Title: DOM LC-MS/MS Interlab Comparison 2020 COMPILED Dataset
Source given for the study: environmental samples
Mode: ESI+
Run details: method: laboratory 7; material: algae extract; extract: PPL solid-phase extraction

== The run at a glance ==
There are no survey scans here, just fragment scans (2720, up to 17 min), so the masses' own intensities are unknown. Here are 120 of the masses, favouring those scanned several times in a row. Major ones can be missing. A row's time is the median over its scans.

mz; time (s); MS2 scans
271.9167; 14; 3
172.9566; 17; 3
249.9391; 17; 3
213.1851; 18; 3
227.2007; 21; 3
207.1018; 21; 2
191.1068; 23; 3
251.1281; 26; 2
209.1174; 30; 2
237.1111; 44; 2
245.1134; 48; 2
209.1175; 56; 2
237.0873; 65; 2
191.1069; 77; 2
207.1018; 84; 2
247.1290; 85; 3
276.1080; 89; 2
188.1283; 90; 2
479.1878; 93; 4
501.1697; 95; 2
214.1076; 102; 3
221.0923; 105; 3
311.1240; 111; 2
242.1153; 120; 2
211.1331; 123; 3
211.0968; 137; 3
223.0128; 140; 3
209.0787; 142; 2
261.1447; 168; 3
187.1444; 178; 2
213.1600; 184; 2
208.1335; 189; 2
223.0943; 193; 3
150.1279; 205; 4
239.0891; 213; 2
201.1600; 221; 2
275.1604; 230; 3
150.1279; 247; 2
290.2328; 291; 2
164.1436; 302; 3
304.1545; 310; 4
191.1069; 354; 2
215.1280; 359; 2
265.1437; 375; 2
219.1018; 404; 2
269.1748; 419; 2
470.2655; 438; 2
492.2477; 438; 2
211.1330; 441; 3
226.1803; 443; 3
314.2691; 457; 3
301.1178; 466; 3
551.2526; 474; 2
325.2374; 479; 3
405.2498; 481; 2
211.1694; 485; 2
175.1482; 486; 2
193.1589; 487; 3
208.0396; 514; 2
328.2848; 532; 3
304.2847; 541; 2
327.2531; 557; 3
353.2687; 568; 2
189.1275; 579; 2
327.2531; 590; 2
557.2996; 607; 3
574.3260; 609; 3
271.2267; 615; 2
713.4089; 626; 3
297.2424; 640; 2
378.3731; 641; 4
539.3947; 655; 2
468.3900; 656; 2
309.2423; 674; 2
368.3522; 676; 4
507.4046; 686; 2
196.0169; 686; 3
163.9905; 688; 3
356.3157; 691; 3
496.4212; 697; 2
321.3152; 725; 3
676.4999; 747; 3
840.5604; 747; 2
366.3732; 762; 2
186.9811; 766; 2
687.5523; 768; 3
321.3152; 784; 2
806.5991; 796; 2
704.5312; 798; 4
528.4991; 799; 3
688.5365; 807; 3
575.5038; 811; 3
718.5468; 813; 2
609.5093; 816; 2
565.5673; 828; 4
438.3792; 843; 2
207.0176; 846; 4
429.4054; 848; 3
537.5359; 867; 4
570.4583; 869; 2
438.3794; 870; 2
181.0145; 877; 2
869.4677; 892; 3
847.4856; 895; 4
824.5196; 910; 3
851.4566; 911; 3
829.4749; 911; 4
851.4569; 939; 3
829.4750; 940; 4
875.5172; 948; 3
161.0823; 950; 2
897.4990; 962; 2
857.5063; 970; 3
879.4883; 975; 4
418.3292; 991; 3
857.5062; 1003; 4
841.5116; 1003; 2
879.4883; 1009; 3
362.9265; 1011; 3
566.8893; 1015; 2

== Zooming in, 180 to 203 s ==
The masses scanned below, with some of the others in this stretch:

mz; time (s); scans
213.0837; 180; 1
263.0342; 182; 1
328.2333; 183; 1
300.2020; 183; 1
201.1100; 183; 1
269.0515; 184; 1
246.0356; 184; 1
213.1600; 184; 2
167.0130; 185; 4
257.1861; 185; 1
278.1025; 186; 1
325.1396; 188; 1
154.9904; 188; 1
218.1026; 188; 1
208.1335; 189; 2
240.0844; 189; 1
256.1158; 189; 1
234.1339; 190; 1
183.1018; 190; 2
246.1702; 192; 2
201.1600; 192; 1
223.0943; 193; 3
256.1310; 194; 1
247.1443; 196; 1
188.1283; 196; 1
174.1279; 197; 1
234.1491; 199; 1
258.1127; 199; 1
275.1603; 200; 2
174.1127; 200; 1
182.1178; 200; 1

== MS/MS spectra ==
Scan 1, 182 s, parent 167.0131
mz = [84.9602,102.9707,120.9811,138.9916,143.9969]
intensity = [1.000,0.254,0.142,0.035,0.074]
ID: Likely inorganic or metal-containing ion. (p = 0.80)

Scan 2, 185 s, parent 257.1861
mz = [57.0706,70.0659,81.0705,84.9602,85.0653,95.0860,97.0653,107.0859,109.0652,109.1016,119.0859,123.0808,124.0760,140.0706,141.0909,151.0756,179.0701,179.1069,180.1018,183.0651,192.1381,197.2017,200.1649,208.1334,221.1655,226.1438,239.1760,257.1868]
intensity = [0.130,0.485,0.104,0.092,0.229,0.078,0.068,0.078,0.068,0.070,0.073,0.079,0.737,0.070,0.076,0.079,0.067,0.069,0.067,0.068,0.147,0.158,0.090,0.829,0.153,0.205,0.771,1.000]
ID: Best ion formula, uncertain: C13H25N2O3+. (p = 0.78).
Annotated peaks: 57.0706 C4H9+; 70.0659 C4H8N+ (loss of C9H17NO3); 81.0705 C6H9+ (loss of C7H16N2O3); 85.0653 C5H9O+ (loss of C8H16N2O2); 95.0860 C7H11+ (loss of C6H14N2O3); 97.0653 C6H9O+ (loss of C7H16N2O2); 107.0859 C8H11+ (loss of C5H14N2O3); 109.0652 C7H9O+ (loss of C6H16N2O2); 109.1016 C8H13+ (loss of C5H12N2O3); 119.0859 C9H11+; 123.0808 C8H11O+ (loss of C5H14N2O2); 124.0760 C7H10NO+ (loss of C6H15NO2); 140.0706 C7H10NO2+ (loss of C6H15NO); 141.0909 C8H13O2+ (loss of C5H12N2O); 179.1069 C11H15O2+; 180.1018 C10H14NO2+; 192.1381 C12H18NO+; 200.1649 C11H22NO2+ (loss of C2H3NO); 208.1334 C12H18NO2+; 221.1655 C13H21N2O+ (loss of 2 H2O); 226.1438 C12H20NO3+ (loss of CH5N); 239.1760 C13H23N2O2+ (loss of H2O); 257.1868 C13H25N2O3+ precursor

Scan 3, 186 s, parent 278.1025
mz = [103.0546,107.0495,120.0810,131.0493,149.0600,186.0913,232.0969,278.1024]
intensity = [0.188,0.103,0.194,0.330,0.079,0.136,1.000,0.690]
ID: C14H16NO5+; most likely C14H15NO5 as [M+H]+. No structure assigned. (p = 0.86).
Candidates, with the chance of each: O=C(O)C1CCC(=O)N1C(Cc1ccccc1)C(=O)O as [M+H]+ (in silico) 17%; 2-[[(1R)-1-carboxy-2-phenylethyl]amino]pentanedioic acid, O=C(O)CCC(NC(Cc1ccccc1)C(=O)O)C(=O)O as [M+H-H2O]+ 7%; O=C(O)C1CC(=O)N(C(Cc2ccccc2)C(=O)O)C1 as [M+H]+ 5%; CC(=CC(=O)O)C(=O)NC(Cc1ccccc1)C(=O)O as [M+H]+ 4%; not listed 67%
Annotated peaks: 103.0546 C8H7+ (loss of C6H9NO5); 107.0495 C7H7O+ (loss of C7H9NO4); 120.0810 C8H10N+ (loss of C6H6O5); 131.0493 C9H7O+ (loss of C5H9NO4); 149.0600 C9H9O2+ (loss of C5H7NO3); 186.0913 C12H12NO+ (loss of C2H4O4); 232.0969 C13H14NO3+ (loss of CH2O2); 278.1024 C14H16NO5+ precursor

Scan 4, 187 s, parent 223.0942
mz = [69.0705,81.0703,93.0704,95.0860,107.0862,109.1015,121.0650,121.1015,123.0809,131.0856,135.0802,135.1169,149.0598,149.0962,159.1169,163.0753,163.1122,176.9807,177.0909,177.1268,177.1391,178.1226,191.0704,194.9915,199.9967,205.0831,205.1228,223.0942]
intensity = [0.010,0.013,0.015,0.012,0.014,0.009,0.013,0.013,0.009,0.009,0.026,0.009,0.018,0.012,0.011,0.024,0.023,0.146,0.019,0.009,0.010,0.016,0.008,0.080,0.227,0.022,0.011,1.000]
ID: C10H16NaO4+; most likely C10H16O4 as [M+Na]+. No structure assigned.

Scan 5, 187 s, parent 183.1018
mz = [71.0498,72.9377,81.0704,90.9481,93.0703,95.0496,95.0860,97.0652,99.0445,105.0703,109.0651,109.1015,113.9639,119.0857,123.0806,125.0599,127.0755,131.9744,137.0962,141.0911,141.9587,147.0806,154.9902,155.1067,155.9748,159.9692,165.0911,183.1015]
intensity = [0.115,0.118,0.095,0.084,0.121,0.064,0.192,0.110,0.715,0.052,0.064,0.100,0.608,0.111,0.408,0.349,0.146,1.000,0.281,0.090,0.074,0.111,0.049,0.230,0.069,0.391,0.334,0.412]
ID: C10H15O3+; most likely C10H14O3 as [M+H]+. No structure assigned. (p = 0.83).
Annotated peaks: 71.0498 C4H7O+ (loss of C6H8O2); 81.0704 C6H9+ (loss of C4H6O3); 93.0703 C7H9+ (loss of C3H6O3); 95.0496 C6H7O+ (loss of C4H8O2); 95.0860 C7H11+ (loss of C3H4O3); 97.0652 C6H9O+ (loss of C4H6O2); 99.0445 C5H7O2+ (loss of C5H8O); 105.0703 C8H9+ (loss of C2H6O3); 109.0651 C7H9O+ (loss of C3H6O2); 109.1015 C8H13+ (loss of C2H2O3); 119.0857 C9H11+ (loss of CH2O2 + H2O); 123.0806 C8H11O+ (loss of C2H4O2); 125.0599 C7H9O2+ (loss of C3H6O); 127.0755 C7H11O2+ (loss of C3H4O); 137.0962 C9H13O+ (loss of CH2O2); 141.0911 C8H13O2+ (loss of C2H2O); 147.0806 C10H11O+ (loss of 2 H2O); 155.1067 C9H15O2+ (loss of CO); 165.0911 C10H13O2+ (loss of H2O); 183.1015 C10H15O3+ precursor

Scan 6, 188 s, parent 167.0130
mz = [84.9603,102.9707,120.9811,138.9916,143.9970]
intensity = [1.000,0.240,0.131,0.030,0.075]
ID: Likely inorganic or metal-containing ion. (p = 0.80)

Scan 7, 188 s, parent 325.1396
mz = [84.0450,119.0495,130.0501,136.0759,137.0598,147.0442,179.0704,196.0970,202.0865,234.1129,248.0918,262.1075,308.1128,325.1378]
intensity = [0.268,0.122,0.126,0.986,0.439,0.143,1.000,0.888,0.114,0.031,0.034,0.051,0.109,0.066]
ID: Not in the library, but it fragments like Glutamyltyrosine (NC(CCC(O)=NC(Cc1ccc(O)cc1)C(=O)O)C(=O)O) offset by +14.0157 = +CH2. So [M+H]+ of C15H20N2O6. Probably one more CH2 (methylated form or homolog); the site is not known.
Annotated peaks: 84.0450 C4H6NO+; 119.0495 C8H7O+; 130.0501 C5H8NO3+ (loss of C10H13NO3); 136.0759 C8H10NO+ (loss of C7H11NO5); 137.0598 C8H9O2+ (loss of C7H12N2O4); 147.0442 C9H7O2+ (loss of C6H14N2O4); 179.0704 C10H11O3+ (loss of C5H10N2O3); 196.0970 C10H14NO3+ (loss of C5H7NO3); 202.0865 C12H12NO2+ (loss of C3H9NO4); 248.0918 C13H14NO4+ (loss of C2H7NO2); 262.1075 C14H16NO4+ (loss of CH5NO2); 308.1128 C15H18NO6+ (loss of NH3); 325.1378 C15H21N2O6+ precursor

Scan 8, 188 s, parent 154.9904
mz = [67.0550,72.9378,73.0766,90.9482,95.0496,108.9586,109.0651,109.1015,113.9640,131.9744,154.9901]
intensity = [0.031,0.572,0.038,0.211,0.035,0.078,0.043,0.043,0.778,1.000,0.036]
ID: Likely inorganic or metal-containing ion. (p = 0.80)

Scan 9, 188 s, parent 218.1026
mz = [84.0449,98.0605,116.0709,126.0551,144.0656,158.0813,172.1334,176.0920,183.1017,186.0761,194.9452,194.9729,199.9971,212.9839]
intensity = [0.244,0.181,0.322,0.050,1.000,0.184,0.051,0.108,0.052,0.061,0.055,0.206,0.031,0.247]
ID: C9H16NO5+; most likely C9H15NO5 as [M+H]+. No structure assigned. (p = 0.91).
Candidates for C9H15NO5 [M+H]+, with the chance of each: dimethyl (2S)-2-acetamidopentanedioate, COC(=O)CCC(NC(C)=O)C(=O)OC 14%; 2-(propanoylamino)hexanedioic acid, CCC(=O)NC(CCCC(=O)O)C(=O)O (in silico) 5%; not listed 81%
Annotated peaks: 84.0449 C4H6NO+ (loss of C5H10O4); 98.0605 C5H8NO+ (loss of C4H8O4); 116.0709 C5H10NO2+ (loss of C4H6O3); 126.0551 C6H8NO2+ (loss of C3H8O3); 144.0656 C6H10NO3+ (loss of C3H6O2); 158.0813 C7H12NO3+ (loss of C2H4O2); 176.0920 C7H14NO4+ (loss of C2H2O); 186.0761 C8H12NO4+ (loss of CH4O)

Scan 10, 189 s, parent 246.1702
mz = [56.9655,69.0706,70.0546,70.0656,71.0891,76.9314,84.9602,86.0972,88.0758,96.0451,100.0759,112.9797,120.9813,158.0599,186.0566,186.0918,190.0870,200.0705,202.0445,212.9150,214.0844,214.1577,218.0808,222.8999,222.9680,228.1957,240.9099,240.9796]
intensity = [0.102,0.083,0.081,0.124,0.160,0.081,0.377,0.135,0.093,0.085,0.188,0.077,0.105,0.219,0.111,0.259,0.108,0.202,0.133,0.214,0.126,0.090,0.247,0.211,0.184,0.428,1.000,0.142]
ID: Composition C12H24NO4+; not identified further. A better scan would help confirm this.

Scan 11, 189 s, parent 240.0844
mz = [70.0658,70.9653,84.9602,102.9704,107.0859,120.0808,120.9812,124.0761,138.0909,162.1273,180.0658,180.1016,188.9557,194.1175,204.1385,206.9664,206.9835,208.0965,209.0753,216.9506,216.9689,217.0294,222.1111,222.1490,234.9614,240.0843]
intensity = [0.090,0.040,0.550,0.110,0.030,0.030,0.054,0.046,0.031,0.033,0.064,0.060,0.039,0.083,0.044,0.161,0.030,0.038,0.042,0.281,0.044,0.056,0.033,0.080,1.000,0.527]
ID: Elutes with scan 9, and together they fit one molecule, C9H15NO5, as [M+H]+ there and [M+Na]+ here. So this ion is probably C9H15NNaO5+.

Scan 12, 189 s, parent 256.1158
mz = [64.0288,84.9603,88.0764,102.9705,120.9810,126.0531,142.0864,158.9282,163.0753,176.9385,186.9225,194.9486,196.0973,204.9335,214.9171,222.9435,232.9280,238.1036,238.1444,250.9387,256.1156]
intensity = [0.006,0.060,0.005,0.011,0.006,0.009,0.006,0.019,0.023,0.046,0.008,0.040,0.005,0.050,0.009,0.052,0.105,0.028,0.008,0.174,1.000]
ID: Composition C10H19NNaO5+; not identified further. This ion alone may not settle the call.

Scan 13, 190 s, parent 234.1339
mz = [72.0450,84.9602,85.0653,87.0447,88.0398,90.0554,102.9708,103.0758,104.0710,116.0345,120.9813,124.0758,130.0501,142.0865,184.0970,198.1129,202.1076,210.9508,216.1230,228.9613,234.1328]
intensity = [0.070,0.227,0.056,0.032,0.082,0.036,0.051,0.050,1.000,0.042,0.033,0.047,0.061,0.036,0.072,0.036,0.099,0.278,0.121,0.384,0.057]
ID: C10H20NO5+; most likely C10H19NO5 as [M+H]+. No structure assigned. (p = 0.95). Class: Carboxylic acids and derivatives.
Candidates for C10H19NO5 [M+H]+, with the chance of each: Methyl pantothenate, COC(=O)CCNC(=O)C(O)C(C)(C)CO 62%; not listed 38%
Annotated peaks: 72.0450 C3H6NO+ (loss of C7H14O4); 85.0653 C5H9O+ (loss of C5H11NO4); 88.0398 C3H6NO2+ (loss of C7H14O3); 103.0758 C5H11O2+ (loss of C5H9NO3); 104.0710 C4H10NO2+ (loss of C6H10O3); 116.0345 C4H6NO3+ (loss of C6H14O2); 124.0758 C7H10NO+; 130.0501 C5H8NO3+ (loss of C5H12O2); 184.0970 C9H14NO3+; 202.1076 C9H16NO4+ (loss of CH4O); 216.1230 C10H18NO4+ (loss of H2O); 234.1328 C10H20NO5+ precursor

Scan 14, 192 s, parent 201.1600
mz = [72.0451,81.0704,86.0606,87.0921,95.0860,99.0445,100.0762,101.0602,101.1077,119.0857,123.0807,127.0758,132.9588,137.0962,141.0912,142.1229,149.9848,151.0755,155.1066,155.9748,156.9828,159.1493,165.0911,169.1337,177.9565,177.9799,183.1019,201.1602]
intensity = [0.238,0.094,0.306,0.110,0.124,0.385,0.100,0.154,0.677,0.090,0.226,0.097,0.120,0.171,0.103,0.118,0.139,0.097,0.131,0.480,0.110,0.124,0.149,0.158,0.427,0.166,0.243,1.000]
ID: C10H21N2O2+; most likely C10H20N2O2 as [M+H]+. No structure assigned. (p = 0.80).
Annotated peaks: 72.0451 C3H6NO+ (loss of C7H15NO); 81.0704 C6H9+ (loss of C4H12N2O2); 86.0606 C4H8NO+ (loss of C6H13NO); 87.0921 C4H11N2+ (loss of C6H10O2); 95.0860 C7H11+ (loss of C3H10N2O2); 99.0445 C5H7O2+ (loss of C5H14N2); 100.0762 C5H10NO+ (loss of C5H11NO); 101.0602 C5H9O2+ (loss of C5H12N2); 101.1077 C5H13N2+ (loss of C5H8O2); 119.0857 C9H11+; 123.0807 C8H11O+; 127.0758 C7H11O2+ (loss of C3H10N2); 137.0962 C9H13O+; 141.0912 C8H13O2+ (loss of C2H8N2); 142.1229 C8H16NO+ (loss of C2H5NO); 155.1066 C9H15O2+ (loss of CH6N2); 159.1493 C8H19N2O+ (loss of C2H2O); 169.1337 C9H17N2O+ (loss of CH4O); 201.1602 C10H21N2O2+ precursor

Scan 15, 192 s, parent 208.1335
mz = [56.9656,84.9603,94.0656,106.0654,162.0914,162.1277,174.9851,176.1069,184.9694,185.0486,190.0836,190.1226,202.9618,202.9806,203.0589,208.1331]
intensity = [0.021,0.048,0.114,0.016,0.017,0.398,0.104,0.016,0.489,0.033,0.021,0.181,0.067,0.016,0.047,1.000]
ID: Composition C12H18NO2+; not identified further. (p = 1.00).
Annotated peaks: 94.0656 C6H8N+ (loss of C6H10O2); 162.1277 C11H16N+ (loss of CH2O2); 190.1226 C12H16NO+ (loss of H2O); 208.1331 C12H18NO2+ precursor

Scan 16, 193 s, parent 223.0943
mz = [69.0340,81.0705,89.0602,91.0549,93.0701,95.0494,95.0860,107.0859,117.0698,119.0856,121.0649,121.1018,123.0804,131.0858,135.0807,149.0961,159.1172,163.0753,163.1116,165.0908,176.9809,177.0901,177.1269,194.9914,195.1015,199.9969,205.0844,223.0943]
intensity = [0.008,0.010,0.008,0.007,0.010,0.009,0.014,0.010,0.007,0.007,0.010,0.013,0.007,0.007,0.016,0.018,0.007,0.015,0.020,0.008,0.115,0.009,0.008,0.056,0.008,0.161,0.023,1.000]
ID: C10H16NaO4+; most likely C10H16O4 as [M+Na]+. No structure assigned.

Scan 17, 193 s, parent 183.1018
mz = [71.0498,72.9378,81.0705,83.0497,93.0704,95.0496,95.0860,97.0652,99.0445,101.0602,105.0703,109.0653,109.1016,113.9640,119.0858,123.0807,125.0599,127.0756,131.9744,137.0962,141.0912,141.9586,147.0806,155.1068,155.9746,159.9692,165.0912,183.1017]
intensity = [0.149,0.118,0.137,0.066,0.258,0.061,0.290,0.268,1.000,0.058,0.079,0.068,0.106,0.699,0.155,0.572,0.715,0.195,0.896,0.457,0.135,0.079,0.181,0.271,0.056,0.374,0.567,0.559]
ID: C10H15O3+; most likely C10H14O3 as [M+H]+. No structure assigned. (p = 0.84).
Annotated peaks: 71.0498 C4H7O+ (loss of C6H8O2); 81.0705 C6H9+ (loss of C4H6O3); 83.0497 C5H7O+ (loss of C5H8O2); 93.0704 C7H9+ (loss of C3H6O3); 95.0496 C6H7O+ (loss of C4H8O2); 95.0860 C7H11+ (loss of C3H4O3); 97.0652 C6H9O+ (loss of C4H6O2); 99.0445 C5H7O2+ (loss of C5H8O); 101.0602 C5H9O2+ (loss of C5H6O); 105.0703 C8H9+ (loss of C2H6O3); 109.0653 C7H9O+ (loss of C3H6O2); 109.1016 C8H13+ (loss of C2H2O3); 119.0858 C9H11+ (loss of CH2O2 + H2O); 123.0807 C8H11O+ (loss of C2H4O2); 125.0599 C7H9O2+ (loss of C3H6O); 127.0756 C7H11O2+ (loss of C3H4O); 137.0962 C9H13O+ (loss of CH2O2); 141.0912 C8H13O2+ (loss of C2H2O); 147.0806 C10H11O+ (loss of 2 H2O); 155.1068 C9H15O2+ (loss of CO); 165.0912 C10H13O2+ (loss of H2O); 183.1017 C10H15O3+ precursor

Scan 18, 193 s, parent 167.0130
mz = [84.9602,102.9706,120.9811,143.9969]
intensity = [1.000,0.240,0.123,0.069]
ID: Likely inorganic or metal-containing ion. (p = 0.80)

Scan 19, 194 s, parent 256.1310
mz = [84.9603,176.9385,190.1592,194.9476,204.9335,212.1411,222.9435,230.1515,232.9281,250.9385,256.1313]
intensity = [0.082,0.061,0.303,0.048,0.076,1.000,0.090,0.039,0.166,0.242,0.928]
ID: Best ion formula, uncertain: C14H19NNaO2+. This ion alone may not settle the call. (p = 0.77).
Annotated peaks: 212.1411 C13H19NNa+ (loss of CO2); 256.1313 C14H19NNaO2+ precursor

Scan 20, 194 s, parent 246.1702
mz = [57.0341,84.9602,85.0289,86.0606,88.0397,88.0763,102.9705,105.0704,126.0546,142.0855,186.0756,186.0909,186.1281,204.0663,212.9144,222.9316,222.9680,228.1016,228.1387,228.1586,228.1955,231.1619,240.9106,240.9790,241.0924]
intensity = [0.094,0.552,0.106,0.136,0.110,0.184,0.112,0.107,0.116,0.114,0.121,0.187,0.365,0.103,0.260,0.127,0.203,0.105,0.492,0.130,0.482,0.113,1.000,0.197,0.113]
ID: Composition C12H24NO4+; not identified further. A better scan would help confirm this.

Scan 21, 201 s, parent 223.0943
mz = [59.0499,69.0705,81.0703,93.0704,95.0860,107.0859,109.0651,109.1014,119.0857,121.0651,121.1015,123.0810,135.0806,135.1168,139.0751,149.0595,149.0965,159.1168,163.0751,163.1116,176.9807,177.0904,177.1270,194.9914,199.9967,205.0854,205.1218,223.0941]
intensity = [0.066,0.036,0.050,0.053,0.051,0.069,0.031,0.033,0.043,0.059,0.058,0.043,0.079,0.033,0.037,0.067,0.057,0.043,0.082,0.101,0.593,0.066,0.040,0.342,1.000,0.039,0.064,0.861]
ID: C10H16NaO4+; most likely C10H16O4 as [M+Na]+. No structure assigned. Much of the strong signal is not assigned to this ion.

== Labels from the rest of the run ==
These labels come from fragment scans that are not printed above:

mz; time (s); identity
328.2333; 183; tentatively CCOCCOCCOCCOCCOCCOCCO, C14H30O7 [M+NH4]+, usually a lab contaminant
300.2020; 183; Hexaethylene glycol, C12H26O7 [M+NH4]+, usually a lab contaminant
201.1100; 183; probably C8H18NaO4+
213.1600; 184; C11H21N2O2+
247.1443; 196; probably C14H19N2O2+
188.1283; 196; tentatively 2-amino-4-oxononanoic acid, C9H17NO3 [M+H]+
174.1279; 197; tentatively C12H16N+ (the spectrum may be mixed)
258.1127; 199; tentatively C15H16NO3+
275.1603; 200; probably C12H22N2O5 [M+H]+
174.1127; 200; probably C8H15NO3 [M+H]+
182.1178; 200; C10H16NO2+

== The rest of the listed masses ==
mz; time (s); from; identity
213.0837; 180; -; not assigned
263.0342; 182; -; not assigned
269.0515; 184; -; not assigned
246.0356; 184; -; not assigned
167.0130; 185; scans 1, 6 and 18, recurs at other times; probably an inorganic or metal-containing ion (perhaps background, or a peak's tail)
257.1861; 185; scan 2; tentatively C13H25N2O3+
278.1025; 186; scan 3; probably C14H15NO5 [M+H]+
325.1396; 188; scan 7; probably C15H20N2O6 [M+H]+
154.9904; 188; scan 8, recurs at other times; probably an inorganic or metal-containing ion (perhaps background, or a peak's tail)
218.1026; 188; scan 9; probably C9H15NO5 [M+H]+
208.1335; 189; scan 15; C12H18NO2+
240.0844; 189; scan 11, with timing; probably [M+Na]+ of the molecule that gives 218.1026 (C9H15NO5)
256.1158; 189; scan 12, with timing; probably [M+Na]+ of the molecule that gives 234.1339 (C10H19NO5)
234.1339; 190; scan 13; probably C10H19NO5 [M+H]+
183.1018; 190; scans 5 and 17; probably C10H14O3 [M+H]+
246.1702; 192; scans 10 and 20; probably C12H24NO4+
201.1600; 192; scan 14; probably C10H20N2O2 [M+H]+
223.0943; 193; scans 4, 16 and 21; probably C10H16O4 [M+Na]+
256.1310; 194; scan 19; tentatively C14H19NNaO2+
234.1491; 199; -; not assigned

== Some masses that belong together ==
- At 188 s, 2 masses probably come from one molecule, C9H15NO5: 218.1026 [M+H]+ and 240.0844 [M+Na]+.
- At 190 s, 2 masses probably come from one molecule, C10H19NO5: 234.1339 [M+H]+ and 256.1158 [M+Na]+.